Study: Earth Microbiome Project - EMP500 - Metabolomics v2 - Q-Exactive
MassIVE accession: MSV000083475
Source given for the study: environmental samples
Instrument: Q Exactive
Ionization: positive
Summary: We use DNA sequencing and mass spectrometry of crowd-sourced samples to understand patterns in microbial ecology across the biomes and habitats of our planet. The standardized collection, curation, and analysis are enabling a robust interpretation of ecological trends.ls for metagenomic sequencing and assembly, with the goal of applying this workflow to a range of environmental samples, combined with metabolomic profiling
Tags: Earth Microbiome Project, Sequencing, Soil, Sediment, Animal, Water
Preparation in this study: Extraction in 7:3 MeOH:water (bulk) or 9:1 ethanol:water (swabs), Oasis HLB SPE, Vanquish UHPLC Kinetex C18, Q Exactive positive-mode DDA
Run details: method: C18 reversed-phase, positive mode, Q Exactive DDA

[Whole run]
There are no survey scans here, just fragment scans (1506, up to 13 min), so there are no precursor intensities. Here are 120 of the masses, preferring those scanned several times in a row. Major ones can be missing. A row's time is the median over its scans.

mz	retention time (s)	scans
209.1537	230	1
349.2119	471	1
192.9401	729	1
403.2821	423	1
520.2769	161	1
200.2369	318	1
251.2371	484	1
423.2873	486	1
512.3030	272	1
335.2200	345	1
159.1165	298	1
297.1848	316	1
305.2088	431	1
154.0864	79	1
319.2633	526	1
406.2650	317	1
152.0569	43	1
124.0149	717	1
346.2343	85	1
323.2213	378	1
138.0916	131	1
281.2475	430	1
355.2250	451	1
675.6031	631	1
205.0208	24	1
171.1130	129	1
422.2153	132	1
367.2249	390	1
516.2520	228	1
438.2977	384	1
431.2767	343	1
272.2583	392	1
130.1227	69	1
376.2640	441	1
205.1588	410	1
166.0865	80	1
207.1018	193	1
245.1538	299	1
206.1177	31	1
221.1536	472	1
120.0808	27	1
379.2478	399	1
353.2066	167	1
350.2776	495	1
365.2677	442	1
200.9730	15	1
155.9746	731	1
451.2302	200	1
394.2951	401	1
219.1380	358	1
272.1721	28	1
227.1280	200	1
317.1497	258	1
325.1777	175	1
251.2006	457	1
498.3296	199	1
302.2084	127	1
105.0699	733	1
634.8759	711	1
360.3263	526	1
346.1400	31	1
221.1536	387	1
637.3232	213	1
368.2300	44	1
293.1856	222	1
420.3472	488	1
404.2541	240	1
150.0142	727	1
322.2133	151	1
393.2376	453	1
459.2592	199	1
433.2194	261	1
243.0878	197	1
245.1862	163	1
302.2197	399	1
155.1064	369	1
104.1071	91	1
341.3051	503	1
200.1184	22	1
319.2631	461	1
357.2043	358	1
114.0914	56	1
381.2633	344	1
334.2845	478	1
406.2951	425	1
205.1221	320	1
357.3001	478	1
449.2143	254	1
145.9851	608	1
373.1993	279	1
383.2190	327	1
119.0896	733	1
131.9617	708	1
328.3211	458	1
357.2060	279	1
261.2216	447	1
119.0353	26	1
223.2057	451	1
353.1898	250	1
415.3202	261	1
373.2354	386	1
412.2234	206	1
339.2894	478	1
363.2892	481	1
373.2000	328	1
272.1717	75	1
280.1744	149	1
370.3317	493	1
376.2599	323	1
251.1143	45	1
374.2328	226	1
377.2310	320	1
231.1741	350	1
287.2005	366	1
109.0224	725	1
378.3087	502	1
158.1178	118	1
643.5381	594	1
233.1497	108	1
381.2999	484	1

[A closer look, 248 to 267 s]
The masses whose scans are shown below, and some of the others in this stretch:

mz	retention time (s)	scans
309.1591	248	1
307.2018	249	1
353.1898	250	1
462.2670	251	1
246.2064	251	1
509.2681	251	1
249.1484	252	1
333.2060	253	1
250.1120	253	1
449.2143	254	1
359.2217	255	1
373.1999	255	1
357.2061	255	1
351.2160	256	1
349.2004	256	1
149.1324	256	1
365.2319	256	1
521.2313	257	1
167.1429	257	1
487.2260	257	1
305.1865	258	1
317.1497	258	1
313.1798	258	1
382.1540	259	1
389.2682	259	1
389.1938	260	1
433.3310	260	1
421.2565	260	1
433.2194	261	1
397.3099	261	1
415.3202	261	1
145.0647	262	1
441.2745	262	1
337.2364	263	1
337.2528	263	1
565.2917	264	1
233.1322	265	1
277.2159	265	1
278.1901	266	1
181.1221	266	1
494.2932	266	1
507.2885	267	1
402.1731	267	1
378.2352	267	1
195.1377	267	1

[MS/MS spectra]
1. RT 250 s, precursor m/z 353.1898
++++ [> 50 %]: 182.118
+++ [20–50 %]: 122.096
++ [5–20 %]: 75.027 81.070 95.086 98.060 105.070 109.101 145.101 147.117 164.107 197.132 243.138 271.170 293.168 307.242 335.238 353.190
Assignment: Precursor loses C2H4O2 to 293.168. Low-mass fragments fit 164.107 C10H14NO+, 147.117 C11H15+, 145.101 C11H13+, 122.096 C8H12N+, 109.101 C8H13+, 105.070 C8H9+, 98.060 C5H8NO+, 95.086 C7H11+, 81.070 C6H9+. Ranked ion formulas (unconfirmed): C18H29N2O3S+ 0.27. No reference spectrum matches.

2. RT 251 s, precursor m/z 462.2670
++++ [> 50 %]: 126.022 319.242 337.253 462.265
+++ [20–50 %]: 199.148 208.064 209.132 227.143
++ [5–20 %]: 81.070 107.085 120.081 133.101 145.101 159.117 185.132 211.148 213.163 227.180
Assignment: Tentative composition C26H40NO4S+. (p = 0.64).
Peaks:
  m/z 81.070 C6H9+
  m/z 107.085 C8H11+
  m/z 120.081 C8H10N+
  m/z 126.022 C2H8NO3S+
  m/z 145.101 C11H13+
  m/z 159.117 C12H15+
  m/z 185.132 C14H17+
  m/z 199.148 C15H19+
  m/z 208.064 C7H14NO4S+
  m/z 209.132 C16H17+
  m/z 211.148 C16H19+
  m/z 213.163 C16H21+
  m/z 227.143 C16H19O+
  m/z 227.180 C17H23+
  m/z 319.242 C24H31+
  m/z 337.253 C24H33O+
  m/z 462.265 C26H40NO4S+ precursor

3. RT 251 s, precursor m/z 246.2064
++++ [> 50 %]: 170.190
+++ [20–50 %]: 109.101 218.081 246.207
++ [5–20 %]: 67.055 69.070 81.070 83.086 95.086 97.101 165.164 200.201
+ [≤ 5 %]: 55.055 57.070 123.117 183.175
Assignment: C13H28NO3+; most likely C13H27NO3 as [M+H]+. No structure assigned. (p = 0.93).
Peaks:
  m/z 67.055 C5H7+
  m/z 69.070 C5H9+
  m/z 81.070 C6H9+
  m/z 83.086 C6H11+
  m/z 95.086 C7H11+
  m/z 97.101 C7H13+
  m/z 109.101 C8H13+
  m/z 123.117 C9H15+
  m/z 165.164 C12H21+
  m/z 170.190 C11H24N+ loss of C2H4O3
  m/z 183.175 C12H23O+ loss of CH5NO2
  m/z 200.201 C12H26NO+ loss of CH2O2
  m/z 246.207 C13H28NO3+ precursor

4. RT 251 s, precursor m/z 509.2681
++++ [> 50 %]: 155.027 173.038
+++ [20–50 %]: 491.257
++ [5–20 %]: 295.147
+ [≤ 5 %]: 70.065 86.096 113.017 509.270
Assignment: Tentative composition C26H41N2O6S+. (p = 0.81).
Peaks:
  m/z 70.065 C4H8N+
  m/z 155.027 C6H7N2OS+
  m/z 295.147 C15H23N2O2S+
  m/z 491.257 C26H39N2O5S+ loss of H2O
  m/z 509.270 C26H41N2O6S+ precursor

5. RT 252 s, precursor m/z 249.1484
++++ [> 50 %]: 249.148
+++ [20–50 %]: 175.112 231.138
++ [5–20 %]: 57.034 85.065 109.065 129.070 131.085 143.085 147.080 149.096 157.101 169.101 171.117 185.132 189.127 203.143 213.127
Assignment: The ion is C15H21O3+. (p = 1.00).
Peaks:
  m/z 57.034 C3H5O+
  m/z 85.065 C5H9O+
  m/z 109.065 C7H9O+
  m/z 129.070 C10H9+
  m/z 131.085 C10H11+
  m/z 143.085 C11H11+
  m/z 147.080 C10H11O+
  m/z 149.096 C10H13O+
  m/z 157.101 C12H13+ loss of C3H8O3
  m/z 169.101 C13H13+
  m/z 171.117 C13H15+ loss of C2H6O3
  m/z 175.112 C12H15O+ loss of C3H6O2
  m/z 185.132 C14H17+ loss of CH2O2 + H2O
  m/z 189.127 C13H17O+ loss of C2H4O2
  m/z 203.143 C14H19O+ loss of CH2O2
  m/z 213.127 C15H17O+ loss of 2 H2O
  m/z 231.138 C15H19O2+ loss of H2O
  m/z 249.148 C15H21O3+ precursor

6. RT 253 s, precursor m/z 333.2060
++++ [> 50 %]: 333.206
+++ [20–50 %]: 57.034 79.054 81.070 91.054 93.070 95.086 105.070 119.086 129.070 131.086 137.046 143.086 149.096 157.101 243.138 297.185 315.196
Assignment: The ion is C20H29O4+. (p = 1.00).
Peaks:
  m/z 57.034 C3H5O+
  m/z 79.054 C6H7+
  m/z 81.070 C6H9+
  m/z 91.054 C7H7+
  m/z 93.070 C7H9+
  m/z 95.086 C7H11+
  m/z 105.070 C8H9+
  m/z 119.086 C9H11+
  m/z 129.070 C10H9+
  m/z 131.086 C10H11+
  m/z 143.086 C11H11+
  m/z 149.096 C10H13O+
  m/z 157.101 C12H13+
  m/z 243.138 C16H19O2+ loss of C4H10O2
  m/z 297.185 C20H25O2+ loss of 2 H2O
  m/z 315.196 C20H27O3+ loss of H2O
  m/z 333.206 C20H29O4+ precursor

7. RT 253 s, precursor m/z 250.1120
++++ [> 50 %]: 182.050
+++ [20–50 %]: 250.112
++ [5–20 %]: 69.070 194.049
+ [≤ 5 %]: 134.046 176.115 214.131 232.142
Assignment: [M+H]+ of C11H15N5S; best candidate, uncertain: N-(3-methylbut-2-enyl)-2-methylsulfanyl-7H-purin-6-amine, CSc1nc(NCC=C(C)C)c2[nH]cnc2n1. (p = 0.60).
Peaks:
  m/z 69.070 C5H9+
  m/z 134.046 C5H4N5+
  m/z 182.050 C6H8N5S+ loss of C5H8
  m/z 194.049 C7H8N5S+ loss of C4H8
  m/z 250.112 C11H16N5S+ precursor
Candidates for C11H15N5S [M+H]+, with the chance of each:
  N-(3-methylbut-2-enyl)-2-methylsulfanyl-7H-purin-6-amine, CSc1nc(NCC=C(C)C)c2[nH]cnc2n1, p=0.60
  not listed, p=0.40

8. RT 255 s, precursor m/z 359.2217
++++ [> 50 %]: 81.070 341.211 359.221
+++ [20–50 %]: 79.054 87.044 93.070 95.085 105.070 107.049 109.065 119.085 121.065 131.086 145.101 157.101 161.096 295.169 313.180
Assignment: The ion is C22H31O4+. (p = 1.00).
Peaks:
  m/z 79.054 C6H7+
  m/z 81.070 C6H9+
  m/z 87.044 C4H7O2+
  m/z 93.070 C7H9+
  m/z 95.085 C7H11+
  m/z 105.070 C8H9+
  m/z 107.049 C7H7O+
  m/z 109.065 C7H9O+
  m/z 119.085 C9H11+
  m/z 121.065 C8H9O+
  m/z 131.086 C10H11+
  m/z 145.101 C11H13+
  m/z 157.101 C12H13+
  m/z 161.096 C11H13O+
  m/z 295.169 C20H23O2+
  m/z 313.180 C20H25O3+ loss of C2H6O
  m/z 341.211 C22H29O3+ loss of H2O
  m/z 359.221 C22H31O4+ precursor

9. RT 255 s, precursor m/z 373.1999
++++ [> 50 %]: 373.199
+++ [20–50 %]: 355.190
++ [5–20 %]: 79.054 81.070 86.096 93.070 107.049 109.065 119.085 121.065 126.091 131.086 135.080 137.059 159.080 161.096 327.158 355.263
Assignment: Precursor loses H2O to 355.190, C2H6O to 327.158. Low-mass fragments fit 131.086 C10H11+, 126.091 C7H12NO+, 121.065 C8H9O+, 119.085 C9H11+, 109.065 C7H9O+, 107.049 C7H7O+, 93.070 C7H9+, 86.096 C5H12N+, 81.070 C6H9+, 79.054 C6H7+. Formula: undetermined. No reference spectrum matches.

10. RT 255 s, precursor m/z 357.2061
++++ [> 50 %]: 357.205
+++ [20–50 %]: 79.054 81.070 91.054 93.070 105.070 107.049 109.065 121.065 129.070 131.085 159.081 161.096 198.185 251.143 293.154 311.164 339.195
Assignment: The ion is C22H29O4+. (p = 0.94).
Peaks:
  m/z 79.054 C6H7+
  m/z 81.070 C6H9+
  m/z 91.054 C7H7+
  m/z 93.070 C7H9+
  m/z 105.070 C8H9+
  m/z 107.049 C7H7O+
  m/z 109.065 C7H9O+
  m/z 121.065 C8H9O+
  m/z 129.070 C10H9+
  m/z 131.085 C10H11+
  m/z 159.081 C11H11O+
  m/z 161.096 C11H13O+
  m/z 251.143 C18H19O+
  m/z 293.154 C20H21O2+
  m/z 311.164 C20H23O3+ loss of C2H6O
  m/z 339.195 C22H27O3+ loss of H2O
  m/z 357.205 C22H29O4+ precursor

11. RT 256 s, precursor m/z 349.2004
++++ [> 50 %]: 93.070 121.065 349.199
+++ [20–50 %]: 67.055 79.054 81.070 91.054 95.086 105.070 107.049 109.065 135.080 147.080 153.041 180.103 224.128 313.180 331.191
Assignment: C20H29O5+; most likely C20H28O5 as [M+H]+. No structure assigned. (p = 0.74).
Peaks:
  m/z 67.055 C5H7+
  m/z 79.054 C6H7+
  m/z 81.070 C6H9+
  m/z 91.054 C7H7+
  m/z 93.070 C7H9+
  m/z 95.086 C7H11+
  m/z 105.070 C8H9+
  m/z 107.049 C7H7O+
  m/z 109.065 C7H9O+
  m/z 121.065 C8H9O+
  m/z 135.080 C9H11O+
  m/z 147.080 C10H11O+
  m/z 313.180 C20H25O3+ loss of 2 H2O
  m/z 331.191 C20H27O4+ loss of H2O
  m/z 349.199 C20H29O5+ precursor

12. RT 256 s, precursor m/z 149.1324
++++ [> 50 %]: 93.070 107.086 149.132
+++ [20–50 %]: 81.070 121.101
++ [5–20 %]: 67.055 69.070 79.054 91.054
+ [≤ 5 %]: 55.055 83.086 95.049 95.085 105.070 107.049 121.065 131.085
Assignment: The ion is C11H17+. (p = 1.00).
Peaks:
  m/z 55.055 C4H7+ loss of C7H10
  m/z 67.055 C5H7+ loss of C6H10
  m/z 69.070 C5H9+ loss of C6H8
  m/z 79.054 C6H7+ loss of C5H10
  m/z 81.070 C6H9+ loss of C5H8
  m/z 91.054 C7H7+ loss of C4H10
  m/z 93.070 C7H9+ loss of C4H8
  m/z 95.085 C7H11+ loss of C4H6
  m/z 105.070 C8H9+ loss of C3H8
  m/z 107.086 C8H11+ loss of C3H6
  m/z 149.132 C11H17+ precursor

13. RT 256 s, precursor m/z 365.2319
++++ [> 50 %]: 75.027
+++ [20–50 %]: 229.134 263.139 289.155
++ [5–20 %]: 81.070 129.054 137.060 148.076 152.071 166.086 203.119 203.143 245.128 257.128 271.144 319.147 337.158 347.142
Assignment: Tentative composition C21H33O5+. This scan alone may not settle the call. Some main peaks are unassigned, so the spectrum may be mixed.

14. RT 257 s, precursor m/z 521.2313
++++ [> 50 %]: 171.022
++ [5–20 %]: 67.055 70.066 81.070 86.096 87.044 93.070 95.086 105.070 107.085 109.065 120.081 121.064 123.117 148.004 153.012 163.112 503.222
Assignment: Precursor loses H2O to 503.222. Low-mass fragments fit 163.112 C11H15O+, 123.117 C9H15+, 121.064 C8H9O+, 120.081 C8H10N+, 109.065 C7H9O+, 107.085 C8H11+, 105.070 C8H9+, 95.086 C7H11+, 93.070 C7H9+, 87.044 C4H7O2+, 86.096 C5H12N+, 81.070 C6H9+, 70.066 C4H8N+, 67.055 C5H7+. Ranked ion formulas (unconfirmed): C26H37N2O7S+ 0.44. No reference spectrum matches.

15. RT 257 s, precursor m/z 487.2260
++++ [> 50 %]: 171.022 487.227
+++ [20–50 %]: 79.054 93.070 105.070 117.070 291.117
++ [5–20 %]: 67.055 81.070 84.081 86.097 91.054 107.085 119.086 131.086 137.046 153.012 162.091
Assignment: Ranked ion formulas (unconfirmed): C26H35N2O5S+ 0.60; C20H36N2NaO10+ 0.23. If C26H35N2O5S+: peaks explained: 162.091 C10H12NO+, 153.012 C6H5N2OS+, 131.086 C10H11+, 119.086 C9H11+, 117.070 C9H9+, 107.085 C8H11+, 105.070 C8H9+, 93.070 C7H9+, 91.054 C7H7+, 86.097 C5H12N+, 84.081 C5H10N+, 81.070 C6H9+, 79.054 C6H7+, 67.055 C5H7+. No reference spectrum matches.

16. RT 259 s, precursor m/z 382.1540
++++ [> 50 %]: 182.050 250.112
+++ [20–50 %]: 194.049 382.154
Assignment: [M+H]+ of C16H23N5O4S, probably CSc1nc(NCC=C(C)C)c2ncn(C3OC(CO)C(O)C3O)c2n1. (p = 0.77). Likely class: Purine nucleosides.
Peaks:
  m/z 182.050 C6H8N5S+
  m/z 194.049 C7H8N5S+
  m/z 250.112 C11H16N5S+ (*n1cnc2c(NCC=C(C)C)nc(SC)nc21)
  m/z 382.154 C16H24N5O4S+ precursor
Candidates for C16H23N5O4S [M+H]+, with the chance of each:
  CSc1nc(NCC=C(C)C)c2ncn(C3OC(CO)C(O)C3O)c2n1, p=0.77
  not listed, p=0.23

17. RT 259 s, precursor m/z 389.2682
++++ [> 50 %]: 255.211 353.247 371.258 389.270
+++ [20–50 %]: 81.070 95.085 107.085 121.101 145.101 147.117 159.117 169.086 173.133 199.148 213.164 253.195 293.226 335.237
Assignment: C24H37O4+; most likely C24H40O6 as [M+H-2H2O]+. No structure assigned. (p = 0.78). Likely class: Steroids and steroid derivatives.
Peaks:
  m/z 81.070 C6H9+
  m/z 95.085 C7H11+
  m/z 107.085 C8H11+
  m/z 145.101 C11H13+
  m/z 147.117 C11H15+
  m/z 159.117 C12H15+
  m/z 169.086 C9H13O3+
  m/z 173.133 C13H17+
  m/z 199.148 C15H19+
  m/z 213.164 C16H21+
  m/z 253.195 C19H25+
  m/z 255.211 C19H27+
  m/z 293.226 C22H29+
  m/z 335.237 C24H31O+ loss of 3 H2O
  m/z 353.247 C24H33O2+ loss of 2 H2O
  m/z 371.258 C24H35O3+ loss of H2O
  m/z 389.270 C24H37O4+ precursor
Candidates, with the chance of each:
  3beta,7alpha,12alpha-Trihydroxychol-5-en-24-oic Acid, CC(CCC(=O)O)C1CCC2C3C(O)C=C4CC(O)CCC4(C)C3CC(O)C12C as [M+H-H2O]+, p=0.11
  CC(CCC(=O)O)C1CCC2C3C(O)C(O)C4CC(O)CCC4(C)C3CC(O)C12C as [M+H-2H2O]+, p=0.05
  CC(CCC(=O)O)C1CCC2C3C(=O)C(O)C4CC(O)CCC4(C)C3CCC12C as [M+H-H2O]+, p=0.04
  not listed, p=0.80

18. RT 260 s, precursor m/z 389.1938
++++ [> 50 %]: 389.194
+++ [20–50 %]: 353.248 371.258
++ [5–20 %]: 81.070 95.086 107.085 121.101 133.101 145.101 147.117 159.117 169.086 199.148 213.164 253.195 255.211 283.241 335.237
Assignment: Tentative composition C20H30NaO6+. (p = 0.54).
Peaks:
  m/z 81.070 C6H9+
  m/z 95.086 C7H11+
  m/z 107.085 C8H11+
  m/z 145.101 C11H13+
  m/z 147.117 C11H15+
  m/z 159.117 C12H15+
  m/z 169.086 C9H13O3+
  m/z 199.148 C15H19+
  m/z 213.164 C16H21+
  m/z 253.195 C19H25+
  m/z 389.194 C20H30NaO6+ precursor

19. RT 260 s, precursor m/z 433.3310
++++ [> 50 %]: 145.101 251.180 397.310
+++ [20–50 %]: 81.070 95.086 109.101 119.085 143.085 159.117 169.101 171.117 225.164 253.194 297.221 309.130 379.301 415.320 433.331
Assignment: Precursor loses H2O to 415.320, 2 H2O to 397.310. Low-mass fragments fit 171.117 C13H15+, 169.101 C13H13+, 159.117 C12H15+, 145.101 C11H13+, 143.085 C11H11+, 119.085 C9H11+, 109.101 C8H13+, 95.086 C7H11+, 81.070 C6H9+. Formula: undetermined. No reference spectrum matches.

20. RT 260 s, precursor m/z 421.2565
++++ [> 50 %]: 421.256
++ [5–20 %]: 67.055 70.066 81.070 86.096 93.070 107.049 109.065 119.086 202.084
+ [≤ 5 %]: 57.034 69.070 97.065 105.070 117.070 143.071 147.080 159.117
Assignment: Low-mass fragments fit 159.117 C12H15+, 143.071 C7H11O3+, 119.086 C9H11+, 117.070 C9H9+, 109.065 C7H9O+, 107.049 C7H7O+, 105.070 C8H9+, 97.065 C6H9O+, 93.070 C7H9+, 86.096 C5H12N+, 81.070 C6H9+, 70.066 C4H8N+, 69.070 C5H9+, 67.055 C5H7+, 57.034 C3H5O+. Formula: undetermined. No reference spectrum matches.

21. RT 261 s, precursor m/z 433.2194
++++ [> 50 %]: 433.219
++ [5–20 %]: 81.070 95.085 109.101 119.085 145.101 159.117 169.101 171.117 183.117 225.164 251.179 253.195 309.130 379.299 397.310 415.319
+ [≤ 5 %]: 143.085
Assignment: C22H34NaO7+; most likely C22H34O7 as [M+Na]+. No structure assigned. (p = 0.90).
Peaks:
  m/z 81.070 C6H9+
  m/z 95.085 C7H11+
  m/z 109.101 C8H13+
  m/z 119.085 C9H11+
  m/z 143.085 C11H11+
  m/z 145.101 C11H13+
  m/z 159.117 C12H15+
  m/z 169.101 C13H13+
  m/z 171.117 C13H15+
  m/z 183.117 C14H15+
  m/z 225.164 C17H21+
  m/z 251.179 C19H23+
  m/z 253.195 C19H25+
  m/z 309.130 C14H22NaO6+
  m/z 433.219 C22H34NaO7+ precursor

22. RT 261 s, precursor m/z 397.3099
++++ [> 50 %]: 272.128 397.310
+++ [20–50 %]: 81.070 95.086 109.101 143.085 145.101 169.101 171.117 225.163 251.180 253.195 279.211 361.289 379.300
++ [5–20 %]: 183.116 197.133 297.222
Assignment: The ion is C27H41O2+. (p = 0.94).
Peaks:
  m/z 81.070 C6H9+
  m/z 95.086 C7H11+
  m/z 109.101 C8H13+
  m/z 143.085 C11H11+
  m/z 145.101 C11H13+
  m/z 169.101 C13H13+
  m/z 171.117 C13H15+
  m/z 183.116 C14H15+
  m/z 197.133 C15H17+
  m/z 225.163 C17H21+
  m/z 251.180 C19H23+
  m/z 253.195 C19H25+
  m/z 279.211 C21H27+
  m/z 297.222 C21H29O+
  m/z 361.289 C27H37+ loss of 2 H2O
  m/z 379.300 C27H39O+ loss of H2O
  m/z 397.310 C27H41O2+ precursor

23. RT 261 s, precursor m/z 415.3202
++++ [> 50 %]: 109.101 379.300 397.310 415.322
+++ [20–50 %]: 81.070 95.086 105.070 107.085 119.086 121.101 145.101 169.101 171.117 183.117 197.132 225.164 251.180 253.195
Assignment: Precursor loses H2O to 397.310, 2 H2O to 379.300. Low-mass fragments fit 171.117 C13H15+, 169.101 C13H13+, 145.101 C11H13+, 119.086 C9H11+, 109.101 C8H13+, 107.085 C8H11+, 105.070 C8H9+, 95.086 C7H11+, 81.070 C6H9+. Formula: undetermined. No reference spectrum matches.

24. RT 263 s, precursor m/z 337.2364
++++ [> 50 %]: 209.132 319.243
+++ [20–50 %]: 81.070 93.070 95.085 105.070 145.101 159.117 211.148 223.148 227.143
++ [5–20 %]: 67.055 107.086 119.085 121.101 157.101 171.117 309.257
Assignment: C20H33O4+; most likely C20H32O4 as [M+H]+. No structure assigned. (p = 0.73).
Peaks:
  m/z 67.055 C5H7+
  m/z 81.070 C6H9+
  m/z 93.070 C7H9+
  m/z 95.085 C7H11+
  m/z 105.070 C8H9+
  m/z 107.086 C8H11+
  m/z 119.085 C9H11+
  m/z 145.101 C11H13+
  m/z 157.101 C12H13+
  m/z 159.117 C12H15+
  m/z 171.117 C13H15+
  m/z 223.148 C17H19+

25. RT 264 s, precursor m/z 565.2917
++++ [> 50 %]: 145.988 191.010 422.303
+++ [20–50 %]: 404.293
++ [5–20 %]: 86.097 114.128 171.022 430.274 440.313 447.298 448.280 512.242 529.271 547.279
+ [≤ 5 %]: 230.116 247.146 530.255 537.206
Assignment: Precursor loses 2 H2O to 529.271. Low-mass fragments fit 114.128 C7H16N+, 86.097 C5H12N+. Formula: undetermined. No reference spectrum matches.

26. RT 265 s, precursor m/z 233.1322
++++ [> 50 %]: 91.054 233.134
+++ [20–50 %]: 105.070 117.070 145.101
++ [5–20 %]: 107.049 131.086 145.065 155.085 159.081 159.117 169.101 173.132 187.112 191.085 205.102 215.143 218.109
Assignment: Precursor loses C3H6 to 191.085, C6H6 to 155.085. Ranked ion formulas (unconfirmed): C18H17+ 0.80. If C18H17+: peaks explained: 191.085 C15H11+, 169.101 C13H13+, 155.085 C12H11+, 145.101 C11H13+, 131.086 C10H11+, 117.070 C9H9+, 105.070 C8H9+, 91.054 C7H7+. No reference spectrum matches.

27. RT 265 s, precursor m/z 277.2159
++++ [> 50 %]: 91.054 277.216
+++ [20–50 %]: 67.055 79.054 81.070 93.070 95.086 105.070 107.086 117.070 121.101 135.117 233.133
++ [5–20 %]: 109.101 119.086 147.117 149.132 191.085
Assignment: Low-mass fragments fit 149.132 C11H17+, 147.117 C11H15+, 135.117 C10H15+, 119.086 C9H11+, 117.070 C9H9+, 109.101 C8H13+, 107.086 C8H11+, 105.070 C8H9+, 95.086 C7H11+, 93.070 C7H9+, 91.054 C7H7+, 81.070 C6H9+, 79.054 C6H7+, 67.055 C5H7+. Formula: undetermined. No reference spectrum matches.

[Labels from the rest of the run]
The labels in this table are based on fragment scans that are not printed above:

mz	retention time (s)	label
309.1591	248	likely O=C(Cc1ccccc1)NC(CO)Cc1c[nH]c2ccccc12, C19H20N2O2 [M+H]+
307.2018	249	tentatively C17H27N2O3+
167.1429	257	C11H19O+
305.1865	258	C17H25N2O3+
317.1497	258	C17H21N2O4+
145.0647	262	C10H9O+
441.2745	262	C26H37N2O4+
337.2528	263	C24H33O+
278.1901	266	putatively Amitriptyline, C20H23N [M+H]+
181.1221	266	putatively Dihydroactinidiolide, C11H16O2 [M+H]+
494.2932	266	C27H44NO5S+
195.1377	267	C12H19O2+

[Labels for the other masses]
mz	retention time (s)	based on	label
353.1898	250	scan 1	unlabelled
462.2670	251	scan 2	tentatively C26H40NO4S+
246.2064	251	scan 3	probably C13H27NO3 [M+H]+
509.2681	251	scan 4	tentatively C26H41N2O6S+
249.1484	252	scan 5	C15H21O3+
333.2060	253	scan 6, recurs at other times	C20H29O4+ (perhaps background, or a peak's tail)
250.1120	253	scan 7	tentatively N-(3-methylbut-2-enyl)-2-methylsulfanyl-7H-purin-6-amine, C11H15N5S [M+H]+
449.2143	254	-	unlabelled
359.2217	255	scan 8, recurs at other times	C22H31O4+ (perhaps background, or a peak's tail)
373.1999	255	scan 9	unlabelled
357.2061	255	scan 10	C22H29O4+
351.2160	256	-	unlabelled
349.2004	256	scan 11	probably C20H28O5 [M+H]+
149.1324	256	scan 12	C11H17+
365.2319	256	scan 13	tentatively C21H33O5+ (the spectrum may be mixed)
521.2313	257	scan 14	unlabelled
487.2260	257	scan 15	unlabelled
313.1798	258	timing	probably [M+H-2H2O]+ of the molecule that gives 349.2004 (C20H28O5)
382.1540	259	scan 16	likely CSc1nc(NCC=C(C)C)c2ncn(C3OC(CO)C(O)C3O)c2n1, C16H23N5O4S [M+H]+
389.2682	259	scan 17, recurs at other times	probably C24H40O6 [M+H-2H2O]+ (perhaps background, or a peak's tail)
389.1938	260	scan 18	tentatively C20H30NaO6+
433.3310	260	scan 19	unlabelled
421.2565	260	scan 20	unlabelled
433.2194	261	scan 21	probably C22H34O7 [M+Na]+
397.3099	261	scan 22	C27H41O2+
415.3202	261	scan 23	unlabelled
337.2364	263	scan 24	probably C20H32O4 [M+H]+
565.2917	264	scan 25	unlabelled
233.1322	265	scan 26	unlabelled
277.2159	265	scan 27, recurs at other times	unlabelled (perhaps background, or a peak's tail)
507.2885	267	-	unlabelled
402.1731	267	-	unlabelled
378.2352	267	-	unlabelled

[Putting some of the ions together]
- At 256 s, 2 masses probably come from one molecule, C20H28O5: 349.2004 [M+H]+ and 313.1798 [M+H-2H2O]+.